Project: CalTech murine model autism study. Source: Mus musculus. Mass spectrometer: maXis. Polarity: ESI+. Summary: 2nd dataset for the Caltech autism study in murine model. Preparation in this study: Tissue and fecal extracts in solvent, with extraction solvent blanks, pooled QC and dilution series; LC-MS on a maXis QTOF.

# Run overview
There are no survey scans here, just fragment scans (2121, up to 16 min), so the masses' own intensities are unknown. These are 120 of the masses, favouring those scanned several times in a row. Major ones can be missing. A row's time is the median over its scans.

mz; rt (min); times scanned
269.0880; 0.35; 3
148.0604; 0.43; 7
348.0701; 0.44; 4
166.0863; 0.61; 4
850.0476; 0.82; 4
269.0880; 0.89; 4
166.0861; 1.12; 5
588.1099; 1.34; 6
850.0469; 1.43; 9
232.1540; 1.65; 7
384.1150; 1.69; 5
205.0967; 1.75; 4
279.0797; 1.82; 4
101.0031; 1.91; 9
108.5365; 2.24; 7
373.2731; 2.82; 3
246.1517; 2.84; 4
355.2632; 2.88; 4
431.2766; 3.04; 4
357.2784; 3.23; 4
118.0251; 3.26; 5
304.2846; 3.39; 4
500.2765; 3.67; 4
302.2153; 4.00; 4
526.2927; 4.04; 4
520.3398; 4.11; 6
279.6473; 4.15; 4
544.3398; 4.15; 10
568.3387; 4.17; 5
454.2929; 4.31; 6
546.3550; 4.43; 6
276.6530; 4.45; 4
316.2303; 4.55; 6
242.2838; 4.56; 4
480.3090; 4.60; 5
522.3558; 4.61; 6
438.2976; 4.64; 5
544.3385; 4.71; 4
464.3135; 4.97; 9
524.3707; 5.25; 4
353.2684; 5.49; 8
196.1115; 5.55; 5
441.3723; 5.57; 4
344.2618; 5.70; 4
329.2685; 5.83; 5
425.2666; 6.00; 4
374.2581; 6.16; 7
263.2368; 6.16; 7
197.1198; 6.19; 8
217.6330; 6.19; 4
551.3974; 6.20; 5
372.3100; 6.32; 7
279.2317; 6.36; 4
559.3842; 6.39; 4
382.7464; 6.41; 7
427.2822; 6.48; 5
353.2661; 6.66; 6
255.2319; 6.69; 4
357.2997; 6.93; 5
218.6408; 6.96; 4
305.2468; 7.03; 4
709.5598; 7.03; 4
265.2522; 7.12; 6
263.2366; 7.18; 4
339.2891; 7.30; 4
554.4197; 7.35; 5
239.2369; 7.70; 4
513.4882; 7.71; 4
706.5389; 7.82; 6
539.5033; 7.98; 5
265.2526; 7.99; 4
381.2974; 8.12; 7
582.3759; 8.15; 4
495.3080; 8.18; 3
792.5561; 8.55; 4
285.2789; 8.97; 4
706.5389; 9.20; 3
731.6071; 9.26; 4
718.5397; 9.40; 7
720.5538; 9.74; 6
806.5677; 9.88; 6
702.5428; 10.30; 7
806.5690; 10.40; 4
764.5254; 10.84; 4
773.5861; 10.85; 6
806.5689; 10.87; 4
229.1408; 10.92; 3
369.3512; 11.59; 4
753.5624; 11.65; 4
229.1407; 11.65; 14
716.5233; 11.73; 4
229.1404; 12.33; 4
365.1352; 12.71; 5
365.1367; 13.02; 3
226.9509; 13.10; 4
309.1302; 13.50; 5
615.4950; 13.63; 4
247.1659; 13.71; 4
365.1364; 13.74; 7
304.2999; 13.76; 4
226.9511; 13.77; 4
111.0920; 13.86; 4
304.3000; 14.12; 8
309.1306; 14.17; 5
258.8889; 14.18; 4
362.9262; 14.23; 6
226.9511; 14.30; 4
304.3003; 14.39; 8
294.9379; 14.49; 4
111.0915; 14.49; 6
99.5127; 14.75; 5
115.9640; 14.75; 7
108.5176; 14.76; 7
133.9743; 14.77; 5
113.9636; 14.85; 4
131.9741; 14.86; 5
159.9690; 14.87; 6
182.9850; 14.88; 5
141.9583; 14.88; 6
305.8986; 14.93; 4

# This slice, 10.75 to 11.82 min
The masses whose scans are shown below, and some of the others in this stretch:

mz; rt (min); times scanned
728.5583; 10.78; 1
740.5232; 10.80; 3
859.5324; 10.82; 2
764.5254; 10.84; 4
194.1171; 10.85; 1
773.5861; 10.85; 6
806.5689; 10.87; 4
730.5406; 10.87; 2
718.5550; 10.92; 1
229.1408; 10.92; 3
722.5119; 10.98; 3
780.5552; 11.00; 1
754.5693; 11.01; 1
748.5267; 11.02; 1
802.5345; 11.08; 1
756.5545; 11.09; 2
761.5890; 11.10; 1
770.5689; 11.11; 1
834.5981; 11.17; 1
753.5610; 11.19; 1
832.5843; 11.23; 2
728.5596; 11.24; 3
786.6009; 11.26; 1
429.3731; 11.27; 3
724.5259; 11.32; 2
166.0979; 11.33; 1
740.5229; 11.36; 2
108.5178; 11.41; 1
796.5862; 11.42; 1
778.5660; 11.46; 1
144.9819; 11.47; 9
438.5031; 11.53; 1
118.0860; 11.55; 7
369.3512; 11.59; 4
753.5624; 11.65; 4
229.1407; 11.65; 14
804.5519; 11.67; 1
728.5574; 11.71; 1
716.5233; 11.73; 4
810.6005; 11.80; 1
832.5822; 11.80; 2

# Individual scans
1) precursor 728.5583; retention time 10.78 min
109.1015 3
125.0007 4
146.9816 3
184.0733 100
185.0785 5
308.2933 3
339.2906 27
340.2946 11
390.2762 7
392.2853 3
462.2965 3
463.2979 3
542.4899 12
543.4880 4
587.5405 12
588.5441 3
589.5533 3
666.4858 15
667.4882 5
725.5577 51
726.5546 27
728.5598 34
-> Composition C41H79NO7P+; not identified further.
Annotated peaks:
  m/z 125.0007 C2H6O4P+
  m/z 184.0733 C5H15NO4P+
  m/z 339.2906 C21H39O3+
  m/z 543.4880 C33H68O3P+
  m/z 587.5405 C39H71O3+
  m/z 666.4858 C38H69NO6P+

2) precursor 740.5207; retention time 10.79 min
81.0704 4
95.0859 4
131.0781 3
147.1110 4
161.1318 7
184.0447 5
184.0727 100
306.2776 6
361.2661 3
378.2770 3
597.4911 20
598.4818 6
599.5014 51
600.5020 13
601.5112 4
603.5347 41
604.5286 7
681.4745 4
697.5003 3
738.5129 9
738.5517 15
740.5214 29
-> Composition C41H75NO8P+; not identified further.
Annotated peaks:
  m/z 161.1318 C12H17+
  m/z 184.0727 C5H15NO4P+
  m/z 306.2776 C20H36NO+
  m/z 597.4911 C39H65O4+
  m/z 599.5014 C39H67O4+
  m/z 603.5347 C39H71O4+
  m/z 604.5286 C38H70NO4+
  m/z 740.5214 C41H75NO8P+ (precursor)

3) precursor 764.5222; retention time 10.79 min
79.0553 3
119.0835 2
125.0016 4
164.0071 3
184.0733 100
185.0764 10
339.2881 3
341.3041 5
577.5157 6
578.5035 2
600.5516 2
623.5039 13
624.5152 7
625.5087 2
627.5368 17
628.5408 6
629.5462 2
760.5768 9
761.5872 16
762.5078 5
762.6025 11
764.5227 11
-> Composition C43H75NO8P+; not identified further. Class: Glycerophospholipids.
Annotated peaks:
  m/z 184.0733 C5H15NO4P+
  m/z 341.3041 C21H41O3+
  m/z 577.5157 C37H69O4+
  m/z 623.5039 C41H67O4+
  m/z 627.5368 C41H71O4+
  m/z 764.5227 C43H75NO8P+ (precursor)

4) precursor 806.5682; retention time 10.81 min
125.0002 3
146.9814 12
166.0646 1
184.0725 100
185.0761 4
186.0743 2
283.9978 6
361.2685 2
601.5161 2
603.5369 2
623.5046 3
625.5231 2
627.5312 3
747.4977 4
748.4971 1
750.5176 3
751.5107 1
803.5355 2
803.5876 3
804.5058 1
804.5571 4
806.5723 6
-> Ion C46H81NO8P+, likely [M+H]+ of C46H80NO8P; structure open.
Annotated peaks:
  m/z 184.0725 C5H15NO4P+
  m/z 283.9978 C10H7NO7P+
  m/z 806.5723 C46H81NO8P+ (precursor)

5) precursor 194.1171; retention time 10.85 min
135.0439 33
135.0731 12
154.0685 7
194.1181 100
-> Composition C11H16NO2+; not identified further.
Annotated peaks:
  m/z 135.0439 C8H7O2+ (C3H9N lost)
  m/z 194.1181 C11H16NO2+ (precursor)

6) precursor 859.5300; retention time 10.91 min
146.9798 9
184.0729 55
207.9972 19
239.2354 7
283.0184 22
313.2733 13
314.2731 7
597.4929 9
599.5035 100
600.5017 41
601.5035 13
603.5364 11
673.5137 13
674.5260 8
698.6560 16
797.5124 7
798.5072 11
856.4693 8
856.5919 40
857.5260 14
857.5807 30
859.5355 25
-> No annotation.

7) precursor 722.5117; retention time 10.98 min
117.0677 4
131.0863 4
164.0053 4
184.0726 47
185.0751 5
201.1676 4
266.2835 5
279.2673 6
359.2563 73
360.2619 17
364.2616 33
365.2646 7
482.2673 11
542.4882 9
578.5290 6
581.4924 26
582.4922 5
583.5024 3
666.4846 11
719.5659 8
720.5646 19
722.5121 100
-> Composition C41H73NO7P+; not identified further.
Annotated peaks:
  m/z 131.0863 C10H11+
  m/z 184.0726 C5H15NO4P+
  m/z 266.2835 C18H36N+
  m/z 279.2673 C19H35O+
  m/z 359.2563 C23H35O3+
  m/z 482.2673 C25H41NO6P+
  m/z 578.5290 C40H68NO+
  m/z 581.4924 C39H65O3+
  m/z 666.4846 C38H69NO6P+ (C3H4O lost)
  m/z 722.5121 C41H73NO7P+ (precursor)

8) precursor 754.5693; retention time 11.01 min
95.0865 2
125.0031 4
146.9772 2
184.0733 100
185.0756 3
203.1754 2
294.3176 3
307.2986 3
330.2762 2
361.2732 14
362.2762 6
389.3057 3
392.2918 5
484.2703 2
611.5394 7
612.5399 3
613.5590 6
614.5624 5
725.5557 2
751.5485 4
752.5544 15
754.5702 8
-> Composition C43H81NO7P+; not identified further. Class: Glycerophospholipids.
Annotated peaks:
  m/z 184.0733 C5H15NO4P+
  m/z 361.2732 C23H37O3+
  m/z 611.5394 C41H71O3+
  m/z 613.5590 C41H73O3+
  m/z 614.5624 C37H77NO3P+
  m/z 754.5702 C43H81NO7P+ (precursor)

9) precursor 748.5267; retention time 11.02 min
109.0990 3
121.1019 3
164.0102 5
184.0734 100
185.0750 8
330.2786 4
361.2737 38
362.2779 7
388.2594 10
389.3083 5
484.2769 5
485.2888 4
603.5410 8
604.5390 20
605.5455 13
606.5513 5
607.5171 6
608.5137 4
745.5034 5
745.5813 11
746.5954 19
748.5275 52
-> Composition C43H75NO7P+; not identified further. Class: Glycerophospholipids.
Annotated peaks:
  m/z 164.0102 C4H7NO4P+
  m/z 184.0734 C5H15NO4P+
  m/z 330.2786 C22H36NO+
  m/z 361.2737 C23H37O3+
  m/z 388.2594 C20H39NO4P+
  m/z 748.5275 C43H75NO7P+ (precursor)

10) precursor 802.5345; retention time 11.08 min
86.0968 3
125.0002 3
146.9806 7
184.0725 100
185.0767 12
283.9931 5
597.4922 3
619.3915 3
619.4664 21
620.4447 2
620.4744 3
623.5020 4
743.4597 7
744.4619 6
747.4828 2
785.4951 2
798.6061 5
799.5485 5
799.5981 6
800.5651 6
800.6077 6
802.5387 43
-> Composition C44H78NNaO8P+; not identified further. This ion alone may not settle the call.
Annotated peaks:
  m/z 146.9806 C2H5NaO4P+
  m/z 283.9931 C8H8NNaO7P+
  m/z 743.4597 C41H69NaO8P+ (C3H9N lost)
  m/z 744.4619 C40H68NNaO8P+ (C4H10 lost)
  m/z 802.5387 C44H78NNaO8P+ (precursor)

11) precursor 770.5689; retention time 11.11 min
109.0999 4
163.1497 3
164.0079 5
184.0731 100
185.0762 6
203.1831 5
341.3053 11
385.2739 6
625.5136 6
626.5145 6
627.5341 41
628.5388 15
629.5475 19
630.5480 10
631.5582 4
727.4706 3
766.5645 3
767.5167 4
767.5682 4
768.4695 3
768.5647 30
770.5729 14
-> Composition C43H81NO8P+; not identified further.
Annotated peaks:
  m/z 184.0731 C5H15NO4P+
  m/z 341.3053 C21H41O3+
  m/z 627.5341 C41H71O4+
  m/z 629.5475 C41H73O4+
  m/z 770.5729 C43H81NO8P+ (precursor)

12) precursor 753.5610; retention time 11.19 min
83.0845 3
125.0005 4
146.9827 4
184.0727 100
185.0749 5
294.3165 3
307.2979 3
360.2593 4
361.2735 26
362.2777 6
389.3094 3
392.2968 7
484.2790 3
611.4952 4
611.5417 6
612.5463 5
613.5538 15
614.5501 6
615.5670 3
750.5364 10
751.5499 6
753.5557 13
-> Best ion formula, uncertain: C43H79NO7P+. What was isolated is the M+1 isotope of that ion.

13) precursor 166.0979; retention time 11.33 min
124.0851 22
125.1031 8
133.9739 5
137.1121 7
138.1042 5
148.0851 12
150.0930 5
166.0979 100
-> Best ion formula, uncertain: C8H12N3O+. A better scan would help confirm this.

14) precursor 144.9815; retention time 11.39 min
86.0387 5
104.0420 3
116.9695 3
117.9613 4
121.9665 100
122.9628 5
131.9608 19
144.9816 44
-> Reads as inorganic or metal-containing ion.

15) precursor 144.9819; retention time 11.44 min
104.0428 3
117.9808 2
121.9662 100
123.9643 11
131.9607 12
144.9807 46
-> Reads as inorganic or metal-containing ion.

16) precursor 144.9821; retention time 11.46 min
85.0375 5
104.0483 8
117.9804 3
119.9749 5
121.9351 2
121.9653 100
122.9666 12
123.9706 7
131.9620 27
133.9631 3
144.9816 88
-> Reads as inorganic or metal-containing ion.

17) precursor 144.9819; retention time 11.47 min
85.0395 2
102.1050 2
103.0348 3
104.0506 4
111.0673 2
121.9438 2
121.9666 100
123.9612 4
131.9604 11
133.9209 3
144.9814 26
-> Reads as inorganic or metal-containing ion.

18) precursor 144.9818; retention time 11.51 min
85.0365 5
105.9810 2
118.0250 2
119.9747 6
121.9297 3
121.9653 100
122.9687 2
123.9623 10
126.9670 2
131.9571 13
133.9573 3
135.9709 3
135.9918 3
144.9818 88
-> Reads as inorganic or metal-containing ion.

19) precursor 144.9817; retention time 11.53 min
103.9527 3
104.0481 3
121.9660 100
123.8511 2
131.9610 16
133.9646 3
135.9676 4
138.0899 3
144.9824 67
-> Reads as inorganic or metal-containing ion.

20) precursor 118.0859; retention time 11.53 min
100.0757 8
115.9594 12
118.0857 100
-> Best ion formula, uncertain: C5H12NO2+. A better scan would help confirm this.

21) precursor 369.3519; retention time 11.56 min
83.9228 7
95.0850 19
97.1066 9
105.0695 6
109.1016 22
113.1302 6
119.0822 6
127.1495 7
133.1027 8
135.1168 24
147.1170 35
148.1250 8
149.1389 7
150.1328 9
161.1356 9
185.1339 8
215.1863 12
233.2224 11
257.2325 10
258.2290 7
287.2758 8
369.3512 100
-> Composition C27H45+; not identified further.

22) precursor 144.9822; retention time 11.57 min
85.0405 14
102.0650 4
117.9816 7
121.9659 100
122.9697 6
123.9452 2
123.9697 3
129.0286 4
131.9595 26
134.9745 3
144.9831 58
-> Reads as inorganic or metal-containing ion.

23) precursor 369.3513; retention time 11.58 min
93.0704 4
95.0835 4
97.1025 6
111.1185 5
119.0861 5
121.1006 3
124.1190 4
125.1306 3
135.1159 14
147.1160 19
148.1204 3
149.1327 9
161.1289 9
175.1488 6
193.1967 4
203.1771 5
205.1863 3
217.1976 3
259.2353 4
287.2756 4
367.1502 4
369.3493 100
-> Composition C27H45+; not identified further.

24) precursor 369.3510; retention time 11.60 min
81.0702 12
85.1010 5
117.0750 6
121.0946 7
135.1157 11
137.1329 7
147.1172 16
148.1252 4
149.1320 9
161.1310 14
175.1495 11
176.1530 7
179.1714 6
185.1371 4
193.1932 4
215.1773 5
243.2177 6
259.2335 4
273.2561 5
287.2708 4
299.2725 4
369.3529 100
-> Best ion formula, uncertain: C27H45+.

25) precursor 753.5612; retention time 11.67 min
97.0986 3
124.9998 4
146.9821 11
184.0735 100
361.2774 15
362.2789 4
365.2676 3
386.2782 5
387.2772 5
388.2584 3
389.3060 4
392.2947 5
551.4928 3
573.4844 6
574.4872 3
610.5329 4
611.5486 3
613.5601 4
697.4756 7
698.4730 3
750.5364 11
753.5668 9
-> Best ion formula, uncertain: C43H79NO7P+. What was isolated is the M+1 isotope of that ion.

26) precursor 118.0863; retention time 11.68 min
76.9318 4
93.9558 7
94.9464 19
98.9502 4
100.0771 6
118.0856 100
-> Composition C5H12NO2+; not identified further.

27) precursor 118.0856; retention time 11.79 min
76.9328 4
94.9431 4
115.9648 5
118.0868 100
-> Best ion formula, uncertain: C5H12NO2+.

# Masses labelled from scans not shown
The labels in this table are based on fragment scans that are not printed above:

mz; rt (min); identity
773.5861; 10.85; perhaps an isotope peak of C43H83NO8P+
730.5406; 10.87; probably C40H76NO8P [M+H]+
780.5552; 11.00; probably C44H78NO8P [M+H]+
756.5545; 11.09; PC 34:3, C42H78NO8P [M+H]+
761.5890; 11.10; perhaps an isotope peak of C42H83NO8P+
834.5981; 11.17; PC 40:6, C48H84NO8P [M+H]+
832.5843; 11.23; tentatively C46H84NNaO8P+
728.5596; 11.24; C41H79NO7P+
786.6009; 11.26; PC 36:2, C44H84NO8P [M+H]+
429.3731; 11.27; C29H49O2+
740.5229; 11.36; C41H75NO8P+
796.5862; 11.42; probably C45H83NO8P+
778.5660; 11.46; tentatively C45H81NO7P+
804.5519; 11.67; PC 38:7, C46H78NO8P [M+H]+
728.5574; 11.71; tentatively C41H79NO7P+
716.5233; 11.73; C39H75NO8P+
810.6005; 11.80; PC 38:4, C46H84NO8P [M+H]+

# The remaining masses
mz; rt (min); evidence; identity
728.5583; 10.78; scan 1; C41H79NO7P+
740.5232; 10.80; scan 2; C41H75NO8P+
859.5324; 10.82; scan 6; no label
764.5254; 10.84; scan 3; C43H75NO8P+
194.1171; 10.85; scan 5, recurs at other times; C11H16NO2+ (perhaps background, or a peak's tail)
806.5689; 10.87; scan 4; probably C46H80NO8P [M+H]+
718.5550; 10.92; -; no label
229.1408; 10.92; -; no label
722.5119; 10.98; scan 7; C41H73NO7P+
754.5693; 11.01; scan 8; C43H81NO7P+
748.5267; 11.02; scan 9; C43H75NO7P+
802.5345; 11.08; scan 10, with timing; probably [M+Na]+ of the molecule that gives 780.5552 (C44H78NO8P)
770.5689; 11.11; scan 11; C43H81NO8P+
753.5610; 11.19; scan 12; perhaps an isotope peak of C43H79NO7P+
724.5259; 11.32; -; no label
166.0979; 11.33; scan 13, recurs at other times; tentatively C8H12N3O+ (perhaps background, or a peak's tail)
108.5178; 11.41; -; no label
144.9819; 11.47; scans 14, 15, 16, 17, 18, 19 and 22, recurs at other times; probably an inorganic or metal-containing ion (perhaps background, or a peak's tail)
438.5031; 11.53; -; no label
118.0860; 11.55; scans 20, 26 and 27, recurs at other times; tentatively C5H12NO2+ (perhaps background, or a peak's tail)
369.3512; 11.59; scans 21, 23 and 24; probably C27H45+
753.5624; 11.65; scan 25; perhaps an isotope peak of C43H79NO7P+
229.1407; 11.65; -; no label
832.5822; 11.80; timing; probably [M+Na]+ of the molecule that gives 810.6005 (PC 38:4)

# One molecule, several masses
- At 11.00 min, 2 masses probably come from one molecule, C44H78NO8P: 780.5552 [M+H]+ and 802.5345 [M+Na]+.
- At 11.80 min, 2 masses probably come from one molecule, PC 38:4 (C46H84NO8P): 810.6005 [M+H]+ and 832.5822 [M+Na]+.